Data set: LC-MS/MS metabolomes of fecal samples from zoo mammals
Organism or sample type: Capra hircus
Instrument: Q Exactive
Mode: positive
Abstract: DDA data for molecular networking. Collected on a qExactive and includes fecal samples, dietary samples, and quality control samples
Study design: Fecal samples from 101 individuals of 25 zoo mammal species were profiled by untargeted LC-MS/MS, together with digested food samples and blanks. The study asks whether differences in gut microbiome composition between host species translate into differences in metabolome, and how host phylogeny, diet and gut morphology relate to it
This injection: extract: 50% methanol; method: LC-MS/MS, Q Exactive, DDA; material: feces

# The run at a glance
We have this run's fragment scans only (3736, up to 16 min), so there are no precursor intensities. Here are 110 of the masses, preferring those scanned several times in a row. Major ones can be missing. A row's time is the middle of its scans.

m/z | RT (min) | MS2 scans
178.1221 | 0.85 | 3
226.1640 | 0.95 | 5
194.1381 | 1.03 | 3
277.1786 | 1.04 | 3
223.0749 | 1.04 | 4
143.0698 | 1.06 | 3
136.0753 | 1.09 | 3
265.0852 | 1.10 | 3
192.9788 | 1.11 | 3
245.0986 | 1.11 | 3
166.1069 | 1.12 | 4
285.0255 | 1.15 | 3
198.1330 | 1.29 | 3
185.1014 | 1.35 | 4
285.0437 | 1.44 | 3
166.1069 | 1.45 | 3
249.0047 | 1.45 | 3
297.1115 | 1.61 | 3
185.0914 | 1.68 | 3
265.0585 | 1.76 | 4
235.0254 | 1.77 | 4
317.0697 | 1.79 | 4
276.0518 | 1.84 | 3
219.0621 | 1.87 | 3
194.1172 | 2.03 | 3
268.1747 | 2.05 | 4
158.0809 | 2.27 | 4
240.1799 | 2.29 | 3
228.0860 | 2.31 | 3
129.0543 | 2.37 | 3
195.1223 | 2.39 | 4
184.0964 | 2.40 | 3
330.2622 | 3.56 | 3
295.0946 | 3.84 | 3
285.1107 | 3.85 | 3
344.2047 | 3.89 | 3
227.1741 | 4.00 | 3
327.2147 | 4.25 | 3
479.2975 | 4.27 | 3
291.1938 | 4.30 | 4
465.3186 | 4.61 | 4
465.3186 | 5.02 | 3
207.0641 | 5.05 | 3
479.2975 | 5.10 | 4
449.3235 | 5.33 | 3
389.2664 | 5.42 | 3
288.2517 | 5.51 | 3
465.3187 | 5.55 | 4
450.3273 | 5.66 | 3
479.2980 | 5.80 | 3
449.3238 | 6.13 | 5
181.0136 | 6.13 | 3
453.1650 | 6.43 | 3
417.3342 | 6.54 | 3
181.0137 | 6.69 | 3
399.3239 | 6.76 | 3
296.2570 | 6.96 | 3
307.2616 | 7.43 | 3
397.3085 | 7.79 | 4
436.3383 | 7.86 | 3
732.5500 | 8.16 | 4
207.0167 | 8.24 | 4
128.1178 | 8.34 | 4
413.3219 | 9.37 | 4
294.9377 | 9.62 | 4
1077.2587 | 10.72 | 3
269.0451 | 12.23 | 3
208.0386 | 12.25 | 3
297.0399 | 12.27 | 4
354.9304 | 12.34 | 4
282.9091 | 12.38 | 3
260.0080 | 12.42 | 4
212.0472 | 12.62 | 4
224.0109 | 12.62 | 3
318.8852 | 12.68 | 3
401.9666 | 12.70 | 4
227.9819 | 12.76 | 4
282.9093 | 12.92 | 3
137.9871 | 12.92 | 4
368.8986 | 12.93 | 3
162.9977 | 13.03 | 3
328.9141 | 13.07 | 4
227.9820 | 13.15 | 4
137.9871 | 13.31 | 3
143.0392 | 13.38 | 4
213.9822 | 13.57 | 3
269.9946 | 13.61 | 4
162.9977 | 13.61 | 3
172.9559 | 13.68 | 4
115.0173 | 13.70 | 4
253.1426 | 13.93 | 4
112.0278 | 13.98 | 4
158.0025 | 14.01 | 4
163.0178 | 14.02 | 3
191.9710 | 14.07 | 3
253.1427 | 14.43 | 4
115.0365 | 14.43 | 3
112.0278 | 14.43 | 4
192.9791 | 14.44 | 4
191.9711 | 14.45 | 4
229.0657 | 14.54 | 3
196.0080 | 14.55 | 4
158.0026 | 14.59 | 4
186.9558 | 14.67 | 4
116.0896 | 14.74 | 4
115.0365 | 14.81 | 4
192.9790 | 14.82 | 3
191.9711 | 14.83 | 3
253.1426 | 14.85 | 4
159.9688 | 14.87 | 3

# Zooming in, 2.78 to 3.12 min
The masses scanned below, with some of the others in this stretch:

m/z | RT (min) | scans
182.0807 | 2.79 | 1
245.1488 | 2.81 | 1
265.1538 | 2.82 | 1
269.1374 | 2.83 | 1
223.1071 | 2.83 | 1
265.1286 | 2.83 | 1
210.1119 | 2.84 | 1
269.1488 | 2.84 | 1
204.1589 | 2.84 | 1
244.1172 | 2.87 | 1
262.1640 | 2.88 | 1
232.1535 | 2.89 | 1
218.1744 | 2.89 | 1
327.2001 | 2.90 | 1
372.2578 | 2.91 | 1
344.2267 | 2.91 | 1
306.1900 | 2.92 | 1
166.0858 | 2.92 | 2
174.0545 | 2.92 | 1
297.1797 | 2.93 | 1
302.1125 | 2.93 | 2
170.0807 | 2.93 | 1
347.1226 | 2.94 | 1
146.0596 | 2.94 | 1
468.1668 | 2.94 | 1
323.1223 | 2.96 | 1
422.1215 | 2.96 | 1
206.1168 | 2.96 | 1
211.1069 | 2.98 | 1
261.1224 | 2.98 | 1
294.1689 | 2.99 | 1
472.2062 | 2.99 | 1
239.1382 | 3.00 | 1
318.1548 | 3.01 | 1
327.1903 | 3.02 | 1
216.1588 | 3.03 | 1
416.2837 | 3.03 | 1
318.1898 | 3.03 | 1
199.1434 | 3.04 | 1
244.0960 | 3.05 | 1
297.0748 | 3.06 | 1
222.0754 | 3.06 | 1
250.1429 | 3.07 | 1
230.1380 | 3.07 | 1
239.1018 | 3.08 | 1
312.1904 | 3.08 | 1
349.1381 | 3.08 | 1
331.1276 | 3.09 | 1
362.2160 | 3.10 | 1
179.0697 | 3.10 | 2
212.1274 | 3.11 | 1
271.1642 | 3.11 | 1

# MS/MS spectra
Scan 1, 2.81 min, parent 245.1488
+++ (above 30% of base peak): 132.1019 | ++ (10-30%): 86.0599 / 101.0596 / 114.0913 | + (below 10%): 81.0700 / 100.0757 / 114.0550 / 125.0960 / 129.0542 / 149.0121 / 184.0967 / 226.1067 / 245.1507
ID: Likely formula C11H20N2O4 ([M+H]+, ion C11H21N2O4+). Class: Carboxylic acids and derivatives.
Peaks:
  81.0700 C6H9+
  86.0599 C4H8NO+
  100.0757 C5H10NO+
  101.0596 C5H9O2+
  114.0550 C5H8NO2+
  114.0913 C6H12NO+
  125.0960 C8H13O+
  129.0542 C6H9O3+
  132.1019 C6H14NO2+
  184.0967 C9H14NO3+ (loss of C2H7NO)
  245.1507 C11H21N2O4+ (precursor)

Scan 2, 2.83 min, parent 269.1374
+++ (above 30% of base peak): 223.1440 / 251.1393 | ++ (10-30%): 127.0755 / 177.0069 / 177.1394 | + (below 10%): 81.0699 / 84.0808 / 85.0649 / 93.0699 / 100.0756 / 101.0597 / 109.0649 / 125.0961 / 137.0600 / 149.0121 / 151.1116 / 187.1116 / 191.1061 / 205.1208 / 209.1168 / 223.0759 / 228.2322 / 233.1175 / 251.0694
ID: The ion is C14H21O5+. This scan alone may not settle the call.

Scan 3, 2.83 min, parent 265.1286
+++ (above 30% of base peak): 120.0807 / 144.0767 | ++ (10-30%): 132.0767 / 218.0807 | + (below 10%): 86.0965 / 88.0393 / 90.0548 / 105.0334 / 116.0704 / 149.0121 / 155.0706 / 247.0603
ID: Small ions: 144.0767 C5H10N3O2+, 120.0807 C8H10N+, 88.0393 C3H6NO2+. Candidate ion formulas, none certain: C12H17N4O3+, score 0.49. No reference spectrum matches.

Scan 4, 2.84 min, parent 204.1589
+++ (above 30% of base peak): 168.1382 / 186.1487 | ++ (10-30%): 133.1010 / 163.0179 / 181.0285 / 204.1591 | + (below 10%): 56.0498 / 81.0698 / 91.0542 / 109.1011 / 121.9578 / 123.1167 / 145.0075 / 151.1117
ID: Likely formula C10H21NO3 ([M+H]+, ion C10H22NO3+).
Peaks:
  56.0498 C3H6N+
  109.1011 C8H13+
  123.1167 C9H15+
  133.1010 C10H13+
  151.1117 C10H15O+ (loss of 2 H2O + NH3)
  168.1382 C10H18NO+ (loss of 2 H2O)
  186.1487 C10H20NO2+ (loss of H2O)
  204.1591 C10H22NO3+ (precursor)
Candidates for C10H21NO3 [M+H]+, with the chance of each:
  8% NCC(O)CCCCCCCC(=O)O (in silico)
  7% 10-amino-7-hydroxydecanoic acid, NCCCC(O)CCCCCC(=O)O
  85% other

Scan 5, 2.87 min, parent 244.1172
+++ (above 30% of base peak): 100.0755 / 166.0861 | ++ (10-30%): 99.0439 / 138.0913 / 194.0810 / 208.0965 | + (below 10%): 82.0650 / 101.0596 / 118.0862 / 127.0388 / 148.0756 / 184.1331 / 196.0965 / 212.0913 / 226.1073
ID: The ion is C11H18NO5+.
Peaks:
  82.0650 C5H8N+
  99.0439 C5H7O2+
  100.0755 C5H10NO+
  101.0596 C5H9O2+
  127.0388 C6H7O3+
  138.0913 C8H12NO+
  166.0861 C9H12NO2+ (loss of C2H6O3)
  194.0810 C10H12NO3+
  196.0965 C10H14NO3+ (loss of CH4O2)
  208.0965 C11H14NO3+ (loss of 2 H2O)
  212.0913 C10H14NO4+ (loss of CH4O)

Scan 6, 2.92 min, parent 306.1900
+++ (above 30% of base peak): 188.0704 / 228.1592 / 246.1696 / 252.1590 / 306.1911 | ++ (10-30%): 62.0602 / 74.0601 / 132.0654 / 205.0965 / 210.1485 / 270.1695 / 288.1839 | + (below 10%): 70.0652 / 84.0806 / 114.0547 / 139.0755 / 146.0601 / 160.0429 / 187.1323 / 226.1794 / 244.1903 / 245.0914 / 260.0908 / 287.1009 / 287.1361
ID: Likely formula C14H27NO6 ([M+H]+, ion C14H28NO6+).
Peaks:
  62.0602 C2H8NO+
  70.0652 C4H8N+
  74.0601 C3H8NO+
  114.0547 C5H8NO2+
  132.0654 C5H10NO3+
  139.0755 C8H11O2+
  146.0601 C9H8NO+
  187.1323 C10H19O3+
  210.1485 C12H20NO2+
  226.1794 C13H24NO2+ (loss of CH4O4)
  228.1592 C12H22NO3+ (loss of C2H6O3)
  244.1903 C13H26NO3+ (loss of CH2O3)
  246.1696 C12H24NO4+ (loss of C2H4O2)
  252.1590 C14H22NO3+ (loss of 3 H2O)
  270.1695 C14H24NO4+ (loss of 2 H2O)
  306.1911 C14H28NO6+ (precursor)

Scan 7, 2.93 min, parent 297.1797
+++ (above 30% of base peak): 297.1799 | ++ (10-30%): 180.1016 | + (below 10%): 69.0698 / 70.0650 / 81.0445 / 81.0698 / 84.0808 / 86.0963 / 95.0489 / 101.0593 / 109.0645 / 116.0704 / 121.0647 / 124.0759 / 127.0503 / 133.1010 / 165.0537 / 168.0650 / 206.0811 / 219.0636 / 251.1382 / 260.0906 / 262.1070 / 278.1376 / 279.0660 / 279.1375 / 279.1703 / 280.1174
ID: Best ion formula, uncertain: C15H25N2O4+.
Peaks:
  69.0698 C5H9+
  70.0650 C4H8N+
  81.0445 C4H5N2+
  81.0698 C6H9+
  84.0808 C5H10N+
  86.0963 C5H12N+
  95.0489 C6H7O+
  101.0593 C5H9O2+
  109.0645 C7H9O+
  116.0704 C5H10NO2+
  121.0647 C8H9O+
  124.0759 C7H10NO+
  127.0503 C5H7N2O2+
  133.1010 C10H13+
  165.0537 C9H9O3+
  168.0650 C8H10NO3+
  180.1016 C10H14NO2+
  251.1382 C13H19N2O3+ (loss of C2H6O)
  279.1703 C15H23N2O3+ (loss of H2O)
  297.1799 C15H25N2O4+ (precursor)

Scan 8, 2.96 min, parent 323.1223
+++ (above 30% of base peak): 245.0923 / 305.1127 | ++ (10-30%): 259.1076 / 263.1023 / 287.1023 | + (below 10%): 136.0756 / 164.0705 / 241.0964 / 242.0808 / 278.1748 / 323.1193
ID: Likely formula C15H18N2O6 ([M+H]+, ion C15H19N2O6+).
Peaks:
  164.0705 C9H10NO2+
  241.0964 C14H13N2O2+
  245.0923 C13H13N2O3+ (loss of C2H6O3)
  259.1076 C14H15N2O3+ (loss of CH2O2 + H2O)
  263.1023 C13H15N2O4+ (loss of C2H4O2)
  287.1023 C15H15N2O4+ (loss of 2 H2O)
  305.1127 C15H17N2O5+ (loss of H2O)

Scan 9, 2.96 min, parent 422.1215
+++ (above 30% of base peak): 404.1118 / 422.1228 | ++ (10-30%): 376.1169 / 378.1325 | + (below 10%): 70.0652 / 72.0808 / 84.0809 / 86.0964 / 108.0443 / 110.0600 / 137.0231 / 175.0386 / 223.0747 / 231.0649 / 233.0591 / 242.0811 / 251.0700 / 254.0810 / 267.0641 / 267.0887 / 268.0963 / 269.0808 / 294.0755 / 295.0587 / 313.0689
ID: The ion is C23H20NO7+.
Peaks:
  84.0809 C5H10N+
  108.0443 C6H6NO+
  110.0600 C6H8NO+
  137.0231 C7H5O3+
  175.0386 C10H7O3+
  223.0747 C15H11O2+
  231.0649 C13H11O4+
  233.0591 C16H9O2+
  242.0811 C14H12NO3+
  251.0700 C16H11O3+
  254.0810 C15H12NO3+
  267.0641 C16H11O4+
  268.0963 C16H14NO3+
  269.0808 C16H13O4+
  294.0755 C17H12NO4+
  295.0587 C17H11O5+
  376.1169 C22H18NO5+ (loss of CH2O2)
  378.1325 C22H20NO5+ (loss of CO2)
  404.1118 C23H18NO6+ (loss of H2O)
  422.1228 C23H20NO7+ (precursor)

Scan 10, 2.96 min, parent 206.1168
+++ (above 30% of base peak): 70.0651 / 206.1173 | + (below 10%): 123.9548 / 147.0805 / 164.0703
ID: Likely formula C12H15NO2 ([M+H]+, ion C12H16NO2+).
Peaks:
  70.0651 C4H8N+
  164.0703 C9H10NO2+ (loss of C3H6)
  206.1173 C12H16NO2+ (precursor)

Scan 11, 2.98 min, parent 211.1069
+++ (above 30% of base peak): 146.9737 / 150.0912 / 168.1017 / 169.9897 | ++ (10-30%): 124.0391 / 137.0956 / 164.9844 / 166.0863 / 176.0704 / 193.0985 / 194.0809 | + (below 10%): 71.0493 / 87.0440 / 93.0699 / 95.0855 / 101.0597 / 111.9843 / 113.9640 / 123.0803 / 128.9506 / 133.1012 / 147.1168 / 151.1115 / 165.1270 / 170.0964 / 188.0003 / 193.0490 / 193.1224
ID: Likely formula C10H14N2O3 ([M+H]+, ion C10H15N2O3+).
Peaks:
  71.0493 C4H7O+
  87.0440 C4H7O2+
  93.0699 C7H9+
  95.0855 C7H11+
  101.0597 C5H9O2+
  123.0803 C8H11O+ (loss of C2H4N2O2)
  124.0391 C6H6NO2+ (loss of C4H9NO)
  137.0956 C9H13O+ (loss of CH2N2O2)
  150.0912 C9H12NO+ (loss of CH3NO2)
  166.0863 C9H12NO2+ (loss of CH3NO)
  168.1017 C9H14NO2+ (loss of HNCO)
  176.0704 C10H10NO2+ (loss of H2O + NH3)
  194.0809 C10H12NO3+ (loss of NH3)

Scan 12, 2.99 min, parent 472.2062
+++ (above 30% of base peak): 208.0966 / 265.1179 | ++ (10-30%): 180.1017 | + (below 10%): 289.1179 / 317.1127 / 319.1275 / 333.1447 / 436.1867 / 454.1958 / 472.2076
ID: The ion is C24H30N3O7+.
Peaks:
  180.1017 C10H14NO2+
  208.0966 C11H14NO3+
  265.1179 C13H17N2O4+
  317.1127 C16H17N2O5+
  333.1447 C17H21N2O5+
  454.1958 C24H28N3O6+ (loss of H2O)
  472.2076 C24H30N3O7+ (precursor)

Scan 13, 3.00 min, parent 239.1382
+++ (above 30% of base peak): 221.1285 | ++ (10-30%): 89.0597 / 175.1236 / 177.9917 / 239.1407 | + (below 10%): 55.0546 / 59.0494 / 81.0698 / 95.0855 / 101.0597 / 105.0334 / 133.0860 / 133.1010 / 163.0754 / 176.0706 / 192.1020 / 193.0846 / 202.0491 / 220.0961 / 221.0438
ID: The ion is C12H19N2O3+.
Peaks:
  59.0494 C3H7O+
  95.0855 C7H11+
  101.0597 C5H9O2+
  105.0334 C7H5O+
  163.0754 C10H11O2+ (loss of C2H8N2O)
  175.1236 C11H15N2+ (loss of CH2O2 + H2O)
  176.0706 C10H10NO2+
  192.1020 C11H14NO2+ (loss of CH5NO)
  221.1285 C12H17N2O2+ (loss of H2O)
  239.1407 C12H19N2O3+ (precursor)

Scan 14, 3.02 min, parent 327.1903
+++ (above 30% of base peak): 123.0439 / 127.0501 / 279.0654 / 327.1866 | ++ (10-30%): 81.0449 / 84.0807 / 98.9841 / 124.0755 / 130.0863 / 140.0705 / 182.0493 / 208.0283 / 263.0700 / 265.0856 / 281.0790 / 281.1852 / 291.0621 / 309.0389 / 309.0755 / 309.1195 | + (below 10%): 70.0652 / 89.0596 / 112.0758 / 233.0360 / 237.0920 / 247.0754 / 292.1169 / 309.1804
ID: Neutral losses: CH2O2 to 281.1852. Small ions: 140.0705 C7H10NO2+, 130.0863 C6H12NO2+, 127.0501 C5H7N2O2+, 124.0755 C7H10NO+, 123.0439 C7H7O2+, 112.0758 C6H10NO+, 89.0596 C4H9O2+, 84.0807 C5H10N+, 81.0449 C4H5N2+, 70.0652 C4H8N+. Formula: undetermined. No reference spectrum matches.

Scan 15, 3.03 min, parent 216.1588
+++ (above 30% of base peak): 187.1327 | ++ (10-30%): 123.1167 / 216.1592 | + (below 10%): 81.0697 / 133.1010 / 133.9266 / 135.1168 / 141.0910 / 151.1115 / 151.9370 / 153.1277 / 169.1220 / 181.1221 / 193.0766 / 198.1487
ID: The ion is C11H22NO3+.
Peaks:
  123.1167 C9H15+ (loss of C2H7NO3)
  133.1010 C10H13+
  141.0910 C8H13O2+ (loss of C3H9NO)
  151.1115 C10H15O+
  169.1220 C10H17O2+ (loss of CH5NO)
  181.1221 C11H17O2+ (loss of H2O + NH3)
  187.1327 C10H19O3+ (loss of CH3N)
  198.1487 C11H20NO2+ (loss of H2O)
  216.1592 C11H22NO3+ (precursor)

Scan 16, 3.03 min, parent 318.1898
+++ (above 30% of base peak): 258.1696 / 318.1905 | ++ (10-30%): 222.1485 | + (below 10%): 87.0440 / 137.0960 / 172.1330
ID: Likely formula C15H27NO6 ([M+H]+, ion C15H28NO6+).
Peaks:
  137.0960 C9H13O+
  172.1330 C9H18NO2+
  222.1485 C13H20NO2+
  258.1696 C13H24NO4+ (loss of C2H4O2)
  318.1905 C15H28NO6+ (precursor)

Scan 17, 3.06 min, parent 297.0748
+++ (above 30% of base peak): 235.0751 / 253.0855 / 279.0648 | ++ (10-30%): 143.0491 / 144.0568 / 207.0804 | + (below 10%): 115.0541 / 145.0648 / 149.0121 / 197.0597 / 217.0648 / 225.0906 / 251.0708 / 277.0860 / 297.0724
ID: Likely formula C17H12O5 ([M+H]+, ion C17H13O5+). Class: Naphthalenes.
Peaks:
  143.0491 C10H7O+
  144.0568 C10H8O+•
  207.0804 C15H11O+ (loss of C2H2O4)
  225.0906 C15H13O2+ (loss of C2O3)
  235.0751 C16H11O2+ (loss of CH2O3)
  253.0855 C16H13O3+ (loss of CO2)
  279.0648 C17H11O4+ (loss of H2O)
  297.0724 C17H13O5+ (precursor)

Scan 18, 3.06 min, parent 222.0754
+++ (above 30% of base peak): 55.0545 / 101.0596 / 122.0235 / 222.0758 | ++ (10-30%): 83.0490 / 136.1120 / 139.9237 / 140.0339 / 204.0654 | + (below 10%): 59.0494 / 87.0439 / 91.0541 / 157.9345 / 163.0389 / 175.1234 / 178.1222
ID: The ion is C11H12NO4+. This ion alone may not settle the call.
Peaks:
  55.0545 C4H7+
  59.0494 C3H7O+
  83.0490 C5H7O+
  87.0439 C4H7O2+
  91.0541 C7H7+
  101.0596 C5H9O2+
  122.0235 C6H4NO2+
  140.0339 C6H6NO3+ (loss of C5H6O)
  163.0389 C9H7O3+ (loss of C2H5NO)
  204.0654 C11H10NO3+ (loss of H2O)
  222.0758 C11H12NO4+ (precursor)

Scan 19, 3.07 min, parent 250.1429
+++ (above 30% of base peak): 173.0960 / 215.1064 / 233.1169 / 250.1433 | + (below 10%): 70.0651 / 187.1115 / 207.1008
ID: The ion is C14H20NO3+.
Peaks:
  173.0960 C12H13O+ (loss of C2H7NO2)
  187.1115 C13H15O+ (loss of CH5NO2)
  215.1064 C14H15O2+ (loss of H2O + NH3)
  233.1169 C14H17O3+ (loss of NH3)
  250.1433 C14H20NO3+ (precursor)

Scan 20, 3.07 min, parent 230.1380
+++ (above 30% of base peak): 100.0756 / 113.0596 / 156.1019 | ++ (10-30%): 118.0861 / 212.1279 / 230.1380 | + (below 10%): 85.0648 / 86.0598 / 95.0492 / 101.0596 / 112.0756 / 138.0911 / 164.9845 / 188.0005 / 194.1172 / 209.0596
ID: Likely formula C11H19NO4 ([M+H]+, ion C11H20NO4+).
Peaks:
  86.0598 C4H8NO+
  95.0492 C6H7O+
  100.0756 C5H10NO+
  101.0596 C5H9O2+
  112.0756 C6H10NO+
  113.0596 C6H9O2+
  118.0861 C5H12NO2+
  138.0911 C8H12NO+ (loss of C3H8O3)
  156.1019 C8H14NO2+ (loss of C3H6O2)
  194.1172 C11H16NO2+ (loss of 2 H2O)
  212.1279 C11H18NO3+ (loss of H2O)
  230.1380 C11H20NO4+ (precursor)

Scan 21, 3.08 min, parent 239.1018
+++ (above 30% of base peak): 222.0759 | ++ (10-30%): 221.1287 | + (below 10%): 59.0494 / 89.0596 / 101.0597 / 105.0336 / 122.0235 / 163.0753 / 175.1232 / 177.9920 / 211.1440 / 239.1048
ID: The ion is C11H15N2O4+.
Peaks:
  101.0597 C5H9O2+
  222.0759 C11H12NO4+ (loss of NH3)
  239.1048 C11H15N2O4+ (precursor)

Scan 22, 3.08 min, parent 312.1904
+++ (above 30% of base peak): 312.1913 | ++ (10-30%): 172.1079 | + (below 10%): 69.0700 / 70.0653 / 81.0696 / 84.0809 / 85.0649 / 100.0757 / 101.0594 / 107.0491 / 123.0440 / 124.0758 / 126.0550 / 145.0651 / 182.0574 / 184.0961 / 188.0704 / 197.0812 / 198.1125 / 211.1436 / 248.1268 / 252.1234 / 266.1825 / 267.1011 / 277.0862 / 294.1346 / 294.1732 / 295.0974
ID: Best ion formula, uncertain: C15H26N3O4+.
Peaks:
  69.0700 C5H9+
  70.0653 C4H8N+
  81.0696 C6H9+
  84.0809 C5H10N+
  85.0649 C5H9O+
  100.0757 C5H10NO+
  101.0594 C5H9O2+
  107.0491 C7H7O+
  123.0440 C7H7O2+
  124.0758 C7H10NO+
  126.0550 C6H8NO2+
  145.0651 C10H9O+
  172.1079 C7H14N3O2+
  184.0961 C9H14NO3+
  197.0812 C10H13O4+
  198.1125 C10H16NO3+
  211.1436 C11H19N2O2+
  248.1268 C14H18NO3+
  252.1234 C13H18NO4+ (loss of C2H8N2)
  312.1913 C15H26N3O4+ (precursor)

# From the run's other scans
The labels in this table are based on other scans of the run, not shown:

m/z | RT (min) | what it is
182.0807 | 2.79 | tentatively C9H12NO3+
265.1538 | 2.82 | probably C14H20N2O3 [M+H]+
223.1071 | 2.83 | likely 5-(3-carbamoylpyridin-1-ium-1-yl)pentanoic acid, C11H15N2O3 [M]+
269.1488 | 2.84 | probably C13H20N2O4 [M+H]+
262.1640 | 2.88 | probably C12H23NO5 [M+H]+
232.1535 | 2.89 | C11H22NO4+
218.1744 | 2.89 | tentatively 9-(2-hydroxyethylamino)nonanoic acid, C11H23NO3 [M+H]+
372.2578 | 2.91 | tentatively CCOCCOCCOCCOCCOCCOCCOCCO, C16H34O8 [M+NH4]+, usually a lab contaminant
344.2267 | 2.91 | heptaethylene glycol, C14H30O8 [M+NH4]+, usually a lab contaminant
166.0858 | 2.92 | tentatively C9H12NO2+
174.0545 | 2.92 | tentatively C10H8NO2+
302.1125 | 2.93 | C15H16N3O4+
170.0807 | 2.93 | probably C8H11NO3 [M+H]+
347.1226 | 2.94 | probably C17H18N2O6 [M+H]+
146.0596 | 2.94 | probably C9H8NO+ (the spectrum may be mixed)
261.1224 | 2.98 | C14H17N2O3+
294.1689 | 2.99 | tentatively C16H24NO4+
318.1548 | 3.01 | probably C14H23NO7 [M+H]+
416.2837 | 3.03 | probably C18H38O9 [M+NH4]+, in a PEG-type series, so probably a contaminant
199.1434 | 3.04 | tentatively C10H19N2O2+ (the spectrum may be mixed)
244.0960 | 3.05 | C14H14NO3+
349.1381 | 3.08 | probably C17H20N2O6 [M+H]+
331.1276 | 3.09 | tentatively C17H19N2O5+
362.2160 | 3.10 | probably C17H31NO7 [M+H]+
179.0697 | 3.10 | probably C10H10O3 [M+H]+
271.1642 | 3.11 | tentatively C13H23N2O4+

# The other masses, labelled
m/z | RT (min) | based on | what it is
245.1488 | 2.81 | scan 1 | probably C11H20N2O4 [M+H]+
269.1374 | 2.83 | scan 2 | probably C14H21O5+
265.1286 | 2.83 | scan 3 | unknown
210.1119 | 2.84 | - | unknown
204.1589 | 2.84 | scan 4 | probably C10H21NO3 [M+H]+
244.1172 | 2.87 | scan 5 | C11H18NO5+
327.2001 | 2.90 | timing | probably [M+H]+ of the molecule that gives 344.2267 (heptaethylene glycol), usually a lab contaminant
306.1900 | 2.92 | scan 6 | probably C14H27NO6 [M+H]+
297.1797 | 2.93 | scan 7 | tentatively C15H25N2O4+
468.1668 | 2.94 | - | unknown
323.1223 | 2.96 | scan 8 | probably C15H18N2O6 [M+H]+
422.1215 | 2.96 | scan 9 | C23H20NO7+
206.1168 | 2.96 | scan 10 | probably C12H15NO2 [M+H]+
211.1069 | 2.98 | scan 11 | probably C10H14N2O3 [M+H]+
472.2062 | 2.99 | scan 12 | C24H30N3O7+
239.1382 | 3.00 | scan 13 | C12H19N2O3+
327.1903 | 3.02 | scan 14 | unknown
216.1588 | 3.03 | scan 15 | C11H22NO3+
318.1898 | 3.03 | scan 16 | probably C15H27NO6 [M+H]+
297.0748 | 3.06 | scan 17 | probably C17H12O5 [M+H]+
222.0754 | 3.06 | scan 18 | probably C11H12NO4+
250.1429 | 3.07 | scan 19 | C14H20NO3+
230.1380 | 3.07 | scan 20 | probably C11H19NO4 [M+H]+
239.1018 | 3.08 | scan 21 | C11H15N2O4+
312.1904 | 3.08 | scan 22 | tentatively C15H26N3O4+
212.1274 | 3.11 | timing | probably [M+H-H2O]+ of the molecule that gives 230.1380 (C11H19NO4)

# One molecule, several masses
- At 2.91 min, 2 masses probably come from one molecule, heptaethylene glycol (C14H30O8), usually a lab contaminant: 344.2267 [M+NH4]+ and 327.2001 [M+H]+.
- At 3.07 min, 2 masses probably come from one molecule, C11H19NO4: 230.1380 [M+H]+ and 212.1274 [M+H-H2O]+.